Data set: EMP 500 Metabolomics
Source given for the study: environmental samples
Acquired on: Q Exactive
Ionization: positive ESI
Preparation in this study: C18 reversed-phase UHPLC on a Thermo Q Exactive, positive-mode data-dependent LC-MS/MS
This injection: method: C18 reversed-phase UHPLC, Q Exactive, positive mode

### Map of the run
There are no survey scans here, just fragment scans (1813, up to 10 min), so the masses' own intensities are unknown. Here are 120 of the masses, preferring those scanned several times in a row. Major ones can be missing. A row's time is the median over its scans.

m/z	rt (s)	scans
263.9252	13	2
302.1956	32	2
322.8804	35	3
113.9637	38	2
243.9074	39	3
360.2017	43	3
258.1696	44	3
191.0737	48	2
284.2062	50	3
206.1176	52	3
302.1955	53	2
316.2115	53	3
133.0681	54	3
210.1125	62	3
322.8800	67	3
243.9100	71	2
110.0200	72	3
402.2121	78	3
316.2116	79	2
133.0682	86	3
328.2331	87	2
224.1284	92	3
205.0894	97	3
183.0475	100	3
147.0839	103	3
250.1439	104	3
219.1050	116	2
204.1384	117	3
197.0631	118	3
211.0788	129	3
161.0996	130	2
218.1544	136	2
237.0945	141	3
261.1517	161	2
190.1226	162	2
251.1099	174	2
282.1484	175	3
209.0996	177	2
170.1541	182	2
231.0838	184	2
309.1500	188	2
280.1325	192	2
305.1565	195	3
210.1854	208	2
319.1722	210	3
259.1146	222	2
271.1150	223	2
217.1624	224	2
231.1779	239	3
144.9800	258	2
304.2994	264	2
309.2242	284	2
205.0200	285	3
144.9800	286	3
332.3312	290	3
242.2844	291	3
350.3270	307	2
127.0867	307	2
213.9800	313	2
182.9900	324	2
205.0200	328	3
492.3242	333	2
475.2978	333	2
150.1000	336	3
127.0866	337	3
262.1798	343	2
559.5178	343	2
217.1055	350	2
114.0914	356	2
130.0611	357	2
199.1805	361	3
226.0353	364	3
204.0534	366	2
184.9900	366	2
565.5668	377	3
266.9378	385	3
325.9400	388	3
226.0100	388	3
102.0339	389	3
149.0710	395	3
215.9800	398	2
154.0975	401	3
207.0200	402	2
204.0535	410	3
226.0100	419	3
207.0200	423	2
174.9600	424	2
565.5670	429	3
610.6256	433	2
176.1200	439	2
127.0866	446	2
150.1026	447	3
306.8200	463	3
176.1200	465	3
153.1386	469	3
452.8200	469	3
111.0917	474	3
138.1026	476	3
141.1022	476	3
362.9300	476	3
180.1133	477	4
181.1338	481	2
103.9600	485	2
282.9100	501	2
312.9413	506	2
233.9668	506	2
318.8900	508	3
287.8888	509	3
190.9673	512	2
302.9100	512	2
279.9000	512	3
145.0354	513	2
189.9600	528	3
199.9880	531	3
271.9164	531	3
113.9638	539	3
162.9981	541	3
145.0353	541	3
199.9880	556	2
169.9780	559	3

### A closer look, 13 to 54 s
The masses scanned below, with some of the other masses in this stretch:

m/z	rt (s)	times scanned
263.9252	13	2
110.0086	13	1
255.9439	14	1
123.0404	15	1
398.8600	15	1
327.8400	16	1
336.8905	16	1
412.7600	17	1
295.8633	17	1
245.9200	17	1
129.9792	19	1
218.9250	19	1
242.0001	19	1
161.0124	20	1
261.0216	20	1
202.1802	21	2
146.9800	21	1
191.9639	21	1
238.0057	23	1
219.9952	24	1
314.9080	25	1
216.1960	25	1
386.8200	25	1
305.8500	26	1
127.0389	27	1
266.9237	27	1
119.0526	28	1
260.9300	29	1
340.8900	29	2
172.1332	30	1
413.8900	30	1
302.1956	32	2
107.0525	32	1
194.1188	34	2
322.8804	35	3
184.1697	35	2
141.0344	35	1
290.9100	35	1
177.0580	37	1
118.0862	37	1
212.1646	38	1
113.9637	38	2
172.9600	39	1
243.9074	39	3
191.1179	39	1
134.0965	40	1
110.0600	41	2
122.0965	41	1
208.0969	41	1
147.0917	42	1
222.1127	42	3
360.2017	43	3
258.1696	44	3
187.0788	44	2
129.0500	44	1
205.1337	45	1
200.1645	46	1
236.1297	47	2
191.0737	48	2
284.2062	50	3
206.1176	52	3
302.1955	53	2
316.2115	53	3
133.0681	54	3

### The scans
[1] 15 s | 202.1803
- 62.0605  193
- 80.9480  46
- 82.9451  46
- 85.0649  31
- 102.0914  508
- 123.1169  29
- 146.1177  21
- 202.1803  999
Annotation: Neutral formula C11H23NO2 ([M+H]+); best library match 4-Hydroxy-1-(2-hydroxyethyl)-2,2,6,6-tetramethylpiperidine, SMILES CC1(C)CC(O)CC(C)(C)N1CCO.
Assigned peaks:
202.1803 precursor
146.1177 C7H16NO2+ (C4H8 lost)
123.1169 C9H15+
102.0914 C5H12NO+
85.0649 C5H9O+
62.0605 C2H8NO+

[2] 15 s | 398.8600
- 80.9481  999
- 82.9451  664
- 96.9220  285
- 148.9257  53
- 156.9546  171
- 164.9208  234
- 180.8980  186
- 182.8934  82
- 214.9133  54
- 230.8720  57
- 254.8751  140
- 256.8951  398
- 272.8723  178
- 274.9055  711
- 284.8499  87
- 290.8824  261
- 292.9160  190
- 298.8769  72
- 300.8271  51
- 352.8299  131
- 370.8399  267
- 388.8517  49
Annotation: Reads as inorganic or metal-containing ion. Estimated probability 0.65.

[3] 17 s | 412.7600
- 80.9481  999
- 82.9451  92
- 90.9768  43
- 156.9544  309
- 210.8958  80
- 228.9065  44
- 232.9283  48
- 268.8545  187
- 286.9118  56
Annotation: Reads as inorganic or metal-containing ion. Estimated probability 0.65.

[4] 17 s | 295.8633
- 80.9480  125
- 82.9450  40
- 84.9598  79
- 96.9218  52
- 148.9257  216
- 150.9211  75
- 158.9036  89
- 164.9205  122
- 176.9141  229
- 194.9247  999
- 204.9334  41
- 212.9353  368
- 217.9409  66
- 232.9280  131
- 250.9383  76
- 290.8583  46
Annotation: Reads as inorganic or metal-containing ion. Estimated probability 0.65.

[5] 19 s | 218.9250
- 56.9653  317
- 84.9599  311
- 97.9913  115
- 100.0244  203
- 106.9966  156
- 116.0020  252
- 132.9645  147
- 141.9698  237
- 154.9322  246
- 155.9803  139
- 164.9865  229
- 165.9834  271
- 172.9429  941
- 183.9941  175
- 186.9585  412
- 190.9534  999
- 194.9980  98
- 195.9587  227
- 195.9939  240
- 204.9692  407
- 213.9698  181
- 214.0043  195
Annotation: Reads as inorganic or metal-containing ion. Estimated probability 0.65.

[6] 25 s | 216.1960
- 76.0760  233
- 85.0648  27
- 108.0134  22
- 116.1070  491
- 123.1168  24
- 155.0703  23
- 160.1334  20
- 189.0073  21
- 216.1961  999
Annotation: Likely formula C12H25NO2 ([M+H]+, ion C12H26NO2+). Estimated probability 0.96.
Assigned peaks:
216.1961 precursor
160.1334 C8H18NO2+ (C4H8 lost)
123.1168 C9H15+
116.1070 C6H14NO+
85.0648 C5H9O+
76.0760 C3H10NO+

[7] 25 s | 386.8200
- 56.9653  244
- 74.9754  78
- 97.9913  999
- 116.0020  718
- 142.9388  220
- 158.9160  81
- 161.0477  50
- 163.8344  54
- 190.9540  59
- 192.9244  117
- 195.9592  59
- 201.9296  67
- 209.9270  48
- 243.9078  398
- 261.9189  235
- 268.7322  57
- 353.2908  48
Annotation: Reads as inorganic or metal-containing ion. Estimated probability 0.65.

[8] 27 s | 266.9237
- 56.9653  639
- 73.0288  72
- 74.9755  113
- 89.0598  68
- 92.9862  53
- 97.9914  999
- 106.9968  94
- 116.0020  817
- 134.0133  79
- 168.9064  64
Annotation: Formula: undetermined. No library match.

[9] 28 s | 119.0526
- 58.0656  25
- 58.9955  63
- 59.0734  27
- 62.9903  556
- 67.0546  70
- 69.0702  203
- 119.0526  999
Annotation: Likely formula C5H10OS ([M+H]+, ion C5H11OS+). Estimated probability 0.96.
Ranked candidates for C5H10OS [M+H]+:
3-methyl-1-sulfinylbutane, CC(C)CC=S=O (0.41)
1-sulfinylpentane, CCCCC=[S+][O-] (in silico) (0.06)
2-methyl-1-sulfinylbutane, CCC(C)C=S=O (0.05)
something else (0.48)
Assigned peaks:
119.0526 precursor
69.0702 C5H9+ (H2OS lost)
67.0546 C5H7+
62.9903 CH3OS+ (C4H8 lost)
58.9955 C2H3S+ (C3H8O lost)

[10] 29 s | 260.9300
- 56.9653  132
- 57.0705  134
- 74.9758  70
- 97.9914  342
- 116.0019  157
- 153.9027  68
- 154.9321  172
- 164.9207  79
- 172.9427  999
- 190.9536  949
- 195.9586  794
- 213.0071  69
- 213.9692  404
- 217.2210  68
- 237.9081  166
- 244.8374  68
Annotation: Reads as inorganic or metal-containing ion. Estimated probability 0.65.

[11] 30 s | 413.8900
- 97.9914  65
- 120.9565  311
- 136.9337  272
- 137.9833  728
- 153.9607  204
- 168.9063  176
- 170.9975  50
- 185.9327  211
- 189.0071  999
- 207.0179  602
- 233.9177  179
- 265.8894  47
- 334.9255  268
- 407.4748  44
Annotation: Reads as inorganic or metal-containing ion. Estimated probability 0.65.

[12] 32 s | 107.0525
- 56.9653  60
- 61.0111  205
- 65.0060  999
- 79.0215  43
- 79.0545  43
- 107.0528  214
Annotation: Likely formula C4H10OS ([M+H]+, ion C4H11OS+). Estimated probability 0.98.
Assigned peaks:
107.0528 precursor
79.0215 C2H7OS+ (C2H4 lost)
65.0060 CH5OS+ (C3H6 lost)
61.0111 C2H5S+ (C2H6O lost)

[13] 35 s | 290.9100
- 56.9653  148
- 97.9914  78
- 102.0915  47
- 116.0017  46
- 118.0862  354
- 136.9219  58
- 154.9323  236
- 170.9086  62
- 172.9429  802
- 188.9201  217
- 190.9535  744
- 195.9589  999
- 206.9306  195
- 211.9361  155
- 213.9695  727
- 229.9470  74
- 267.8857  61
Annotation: Reads as inorganic or metal-containing ion. Estimated probability 0.65.

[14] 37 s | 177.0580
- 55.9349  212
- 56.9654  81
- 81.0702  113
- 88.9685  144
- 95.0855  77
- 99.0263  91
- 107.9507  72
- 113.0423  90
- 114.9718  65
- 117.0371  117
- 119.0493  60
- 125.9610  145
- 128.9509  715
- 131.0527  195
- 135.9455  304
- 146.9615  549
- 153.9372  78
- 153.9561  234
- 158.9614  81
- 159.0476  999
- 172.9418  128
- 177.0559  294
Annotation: Likely formula C7H12O3S ([M+H]+, ion C7H13O3S+).

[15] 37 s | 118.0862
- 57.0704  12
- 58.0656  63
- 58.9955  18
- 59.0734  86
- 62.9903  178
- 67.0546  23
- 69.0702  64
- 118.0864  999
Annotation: The ion is C5H12NO2+.

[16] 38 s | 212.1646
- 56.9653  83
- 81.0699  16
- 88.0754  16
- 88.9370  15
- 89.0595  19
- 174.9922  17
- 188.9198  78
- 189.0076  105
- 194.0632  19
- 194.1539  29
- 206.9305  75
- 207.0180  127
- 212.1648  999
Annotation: The ion is C12H22NO2+. A better scan would help confirm this.

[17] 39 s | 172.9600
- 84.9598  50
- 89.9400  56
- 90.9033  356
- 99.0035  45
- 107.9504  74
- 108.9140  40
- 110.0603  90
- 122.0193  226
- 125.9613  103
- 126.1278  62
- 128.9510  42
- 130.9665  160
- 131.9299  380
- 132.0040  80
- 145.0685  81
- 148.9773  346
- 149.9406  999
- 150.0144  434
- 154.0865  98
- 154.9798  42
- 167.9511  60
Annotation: Reads as inorganic or metal-containing ion. Estimated probability 0.80.

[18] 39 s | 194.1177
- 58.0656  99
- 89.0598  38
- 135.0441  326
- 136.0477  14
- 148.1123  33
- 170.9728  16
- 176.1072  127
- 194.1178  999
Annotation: Likely formula C11H16NO2 ([M]+, ion C11H16NO2+). Estimated probability 0.84.
Ranked candidates for C11H16NO2 [M]+:
(4-carboxyphenyl)methyl-trimethylazanium, C[N+](C)(C)Cc1ccc(C(=O)O)cc1 (0.57)
(3-carboxyphenyl)methyl-trimethylazanium, C[N+](C)(C)Cc1cccc(C(=O)O)c1 (0.06)
something else (0.37)
Assigned peaks:
194.1178 precursor
176.1072 C11H14NO+ (H2O lost)
148.1123 C10H14N+ (CH2O2 lost)
135.0441 C8H7O2+ (C3H9N lost)
58.0656 C3H8N+

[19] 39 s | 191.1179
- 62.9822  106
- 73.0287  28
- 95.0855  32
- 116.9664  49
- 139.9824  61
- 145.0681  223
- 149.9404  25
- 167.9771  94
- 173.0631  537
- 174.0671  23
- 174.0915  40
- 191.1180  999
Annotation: Best ion formula, uncertain: C11H15N2O+. Another ion of the same compound would help confirm this.

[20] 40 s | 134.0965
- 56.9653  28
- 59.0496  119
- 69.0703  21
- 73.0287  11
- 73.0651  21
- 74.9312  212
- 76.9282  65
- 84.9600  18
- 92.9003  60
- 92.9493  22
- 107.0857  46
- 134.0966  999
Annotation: Best ion formula, uncertain: C9H12N+. A better scan would help confirm this.

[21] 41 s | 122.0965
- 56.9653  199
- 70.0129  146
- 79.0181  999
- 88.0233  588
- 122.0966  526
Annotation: The ion is C8H12N+. A better scan would help confirm this. Some main peaks are unassigned, so the spectrum may be mixed.

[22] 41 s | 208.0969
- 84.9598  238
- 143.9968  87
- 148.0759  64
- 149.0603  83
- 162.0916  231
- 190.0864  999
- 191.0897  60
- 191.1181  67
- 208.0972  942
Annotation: The ion is C11H14NO3+. Estimated probability 1.00.
Assigned peaks:
208.0972 precursor
190.0864 C11H12NO2+ (H2O lost)
162.0916 C10H12NO+ (CH2O2 lost)
149.0603 C9H9O2+ (C2H5NO lost)
148.0759 C9H10NO+ (C2H4O2 lost)

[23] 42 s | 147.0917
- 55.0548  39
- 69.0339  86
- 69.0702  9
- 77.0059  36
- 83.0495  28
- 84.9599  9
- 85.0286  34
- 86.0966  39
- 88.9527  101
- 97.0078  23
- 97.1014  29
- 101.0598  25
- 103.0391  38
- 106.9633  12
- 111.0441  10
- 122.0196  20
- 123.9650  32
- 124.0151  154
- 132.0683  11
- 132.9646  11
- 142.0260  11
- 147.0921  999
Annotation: Best ion formula, uncertain: C9H11N2+. May be an in-source fragment.

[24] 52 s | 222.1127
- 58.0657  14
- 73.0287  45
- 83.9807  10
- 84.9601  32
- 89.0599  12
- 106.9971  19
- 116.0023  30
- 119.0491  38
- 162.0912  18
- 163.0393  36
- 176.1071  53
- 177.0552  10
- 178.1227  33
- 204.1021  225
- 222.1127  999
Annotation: The ion is C12H16NO3+. Estimated probability 0.98.
Assigned peaks:
222.1127 precursor
204.1021 C12H14NO2+ (H2O lost)
178.1227 C11H16NO+ (CO2 lost)
177.0552 C10H9O3+ (C2H7N lost)
176.1071 C11H14NO+ (CH2O2 lost)
163.0393 C9H7O3+ (C3H9N lost)
162.0912 C10H12NO+ (C2H4O2 lost)
119.0491 C8H7O+
73.0287 C3H5O2+
58.0657 C3H8N+

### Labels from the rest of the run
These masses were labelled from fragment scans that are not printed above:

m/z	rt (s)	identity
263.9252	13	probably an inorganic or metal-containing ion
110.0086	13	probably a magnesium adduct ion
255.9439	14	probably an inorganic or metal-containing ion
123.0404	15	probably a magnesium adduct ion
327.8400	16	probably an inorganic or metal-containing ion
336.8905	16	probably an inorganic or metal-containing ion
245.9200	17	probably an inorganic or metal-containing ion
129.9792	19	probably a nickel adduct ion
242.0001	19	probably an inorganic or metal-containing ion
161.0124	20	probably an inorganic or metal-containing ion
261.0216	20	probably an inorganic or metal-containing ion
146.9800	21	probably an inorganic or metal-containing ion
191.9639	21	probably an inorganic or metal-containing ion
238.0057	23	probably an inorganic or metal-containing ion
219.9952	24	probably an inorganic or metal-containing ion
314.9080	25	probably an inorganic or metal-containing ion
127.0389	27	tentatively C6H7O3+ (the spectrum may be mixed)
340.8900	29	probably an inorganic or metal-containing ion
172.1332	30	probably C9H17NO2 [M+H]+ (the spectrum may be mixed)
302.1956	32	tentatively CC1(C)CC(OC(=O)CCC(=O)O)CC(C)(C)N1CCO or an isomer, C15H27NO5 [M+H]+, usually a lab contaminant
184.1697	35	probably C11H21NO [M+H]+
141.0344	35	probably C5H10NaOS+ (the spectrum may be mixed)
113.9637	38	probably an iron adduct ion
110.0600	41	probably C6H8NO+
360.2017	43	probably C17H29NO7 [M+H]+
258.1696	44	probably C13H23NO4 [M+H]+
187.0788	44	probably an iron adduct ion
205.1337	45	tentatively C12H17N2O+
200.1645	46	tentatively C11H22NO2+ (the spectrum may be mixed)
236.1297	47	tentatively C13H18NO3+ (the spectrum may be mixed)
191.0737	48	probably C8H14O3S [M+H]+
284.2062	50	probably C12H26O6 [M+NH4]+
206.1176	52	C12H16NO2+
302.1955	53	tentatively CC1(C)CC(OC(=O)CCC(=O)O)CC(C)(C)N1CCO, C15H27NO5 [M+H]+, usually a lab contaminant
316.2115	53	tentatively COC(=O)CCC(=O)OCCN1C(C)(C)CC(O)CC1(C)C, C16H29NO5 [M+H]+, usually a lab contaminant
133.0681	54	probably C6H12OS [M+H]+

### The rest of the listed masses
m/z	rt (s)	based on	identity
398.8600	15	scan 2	probably an inorganic or metal-containing ion
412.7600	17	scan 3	probably an inorganic or metal-containing ion
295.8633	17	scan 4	probably an inorganic or metal-containing ion
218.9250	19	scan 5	probably an inorganic or metal-containing ion
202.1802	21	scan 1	putatively 4-Hydroxy-1-(2-hydroxyethyl)-2,2,6,6-tetramethylpiperidine, C11H23NO2 [M+H]+, usually a lab contaminant
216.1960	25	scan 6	probably C12H25NO2 [M+H]+
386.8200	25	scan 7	probably an inorganic or metal-containing ion
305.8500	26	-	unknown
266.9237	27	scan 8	unknown
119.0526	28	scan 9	probably C5H10OS [M+H]+
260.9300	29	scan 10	probably an inorganic or metal-containing ion
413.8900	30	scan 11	probably an inorganic or metal-containing ion
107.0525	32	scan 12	probably C4H10OS [M+H]+
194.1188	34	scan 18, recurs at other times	probably C11H16NO2 [M]+ (perhaps background, or a peak's tail)
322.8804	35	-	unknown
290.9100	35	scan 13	probably an inorganic or metal-containing ion
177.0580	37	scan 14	probably C7H12O3S [M+H]+
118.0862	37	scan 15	probably C5H12NO2+
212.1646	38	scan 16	probably C12H22NO2+
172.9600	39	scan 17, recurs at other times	probably an inorganic or metal-containing ion (perhaps background, or a peak's tail)
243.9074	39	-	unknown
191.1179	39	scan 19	tentatively C11H15N2O+
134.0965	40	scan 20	tentatively C9H12N+
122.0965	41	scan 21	probably C8H12N+ (the spectrum may be mixed)
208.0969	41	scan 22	C11H14NO3+
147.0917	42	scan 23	tentatively C9H11N2+
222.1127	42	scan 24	C12H16NO3+
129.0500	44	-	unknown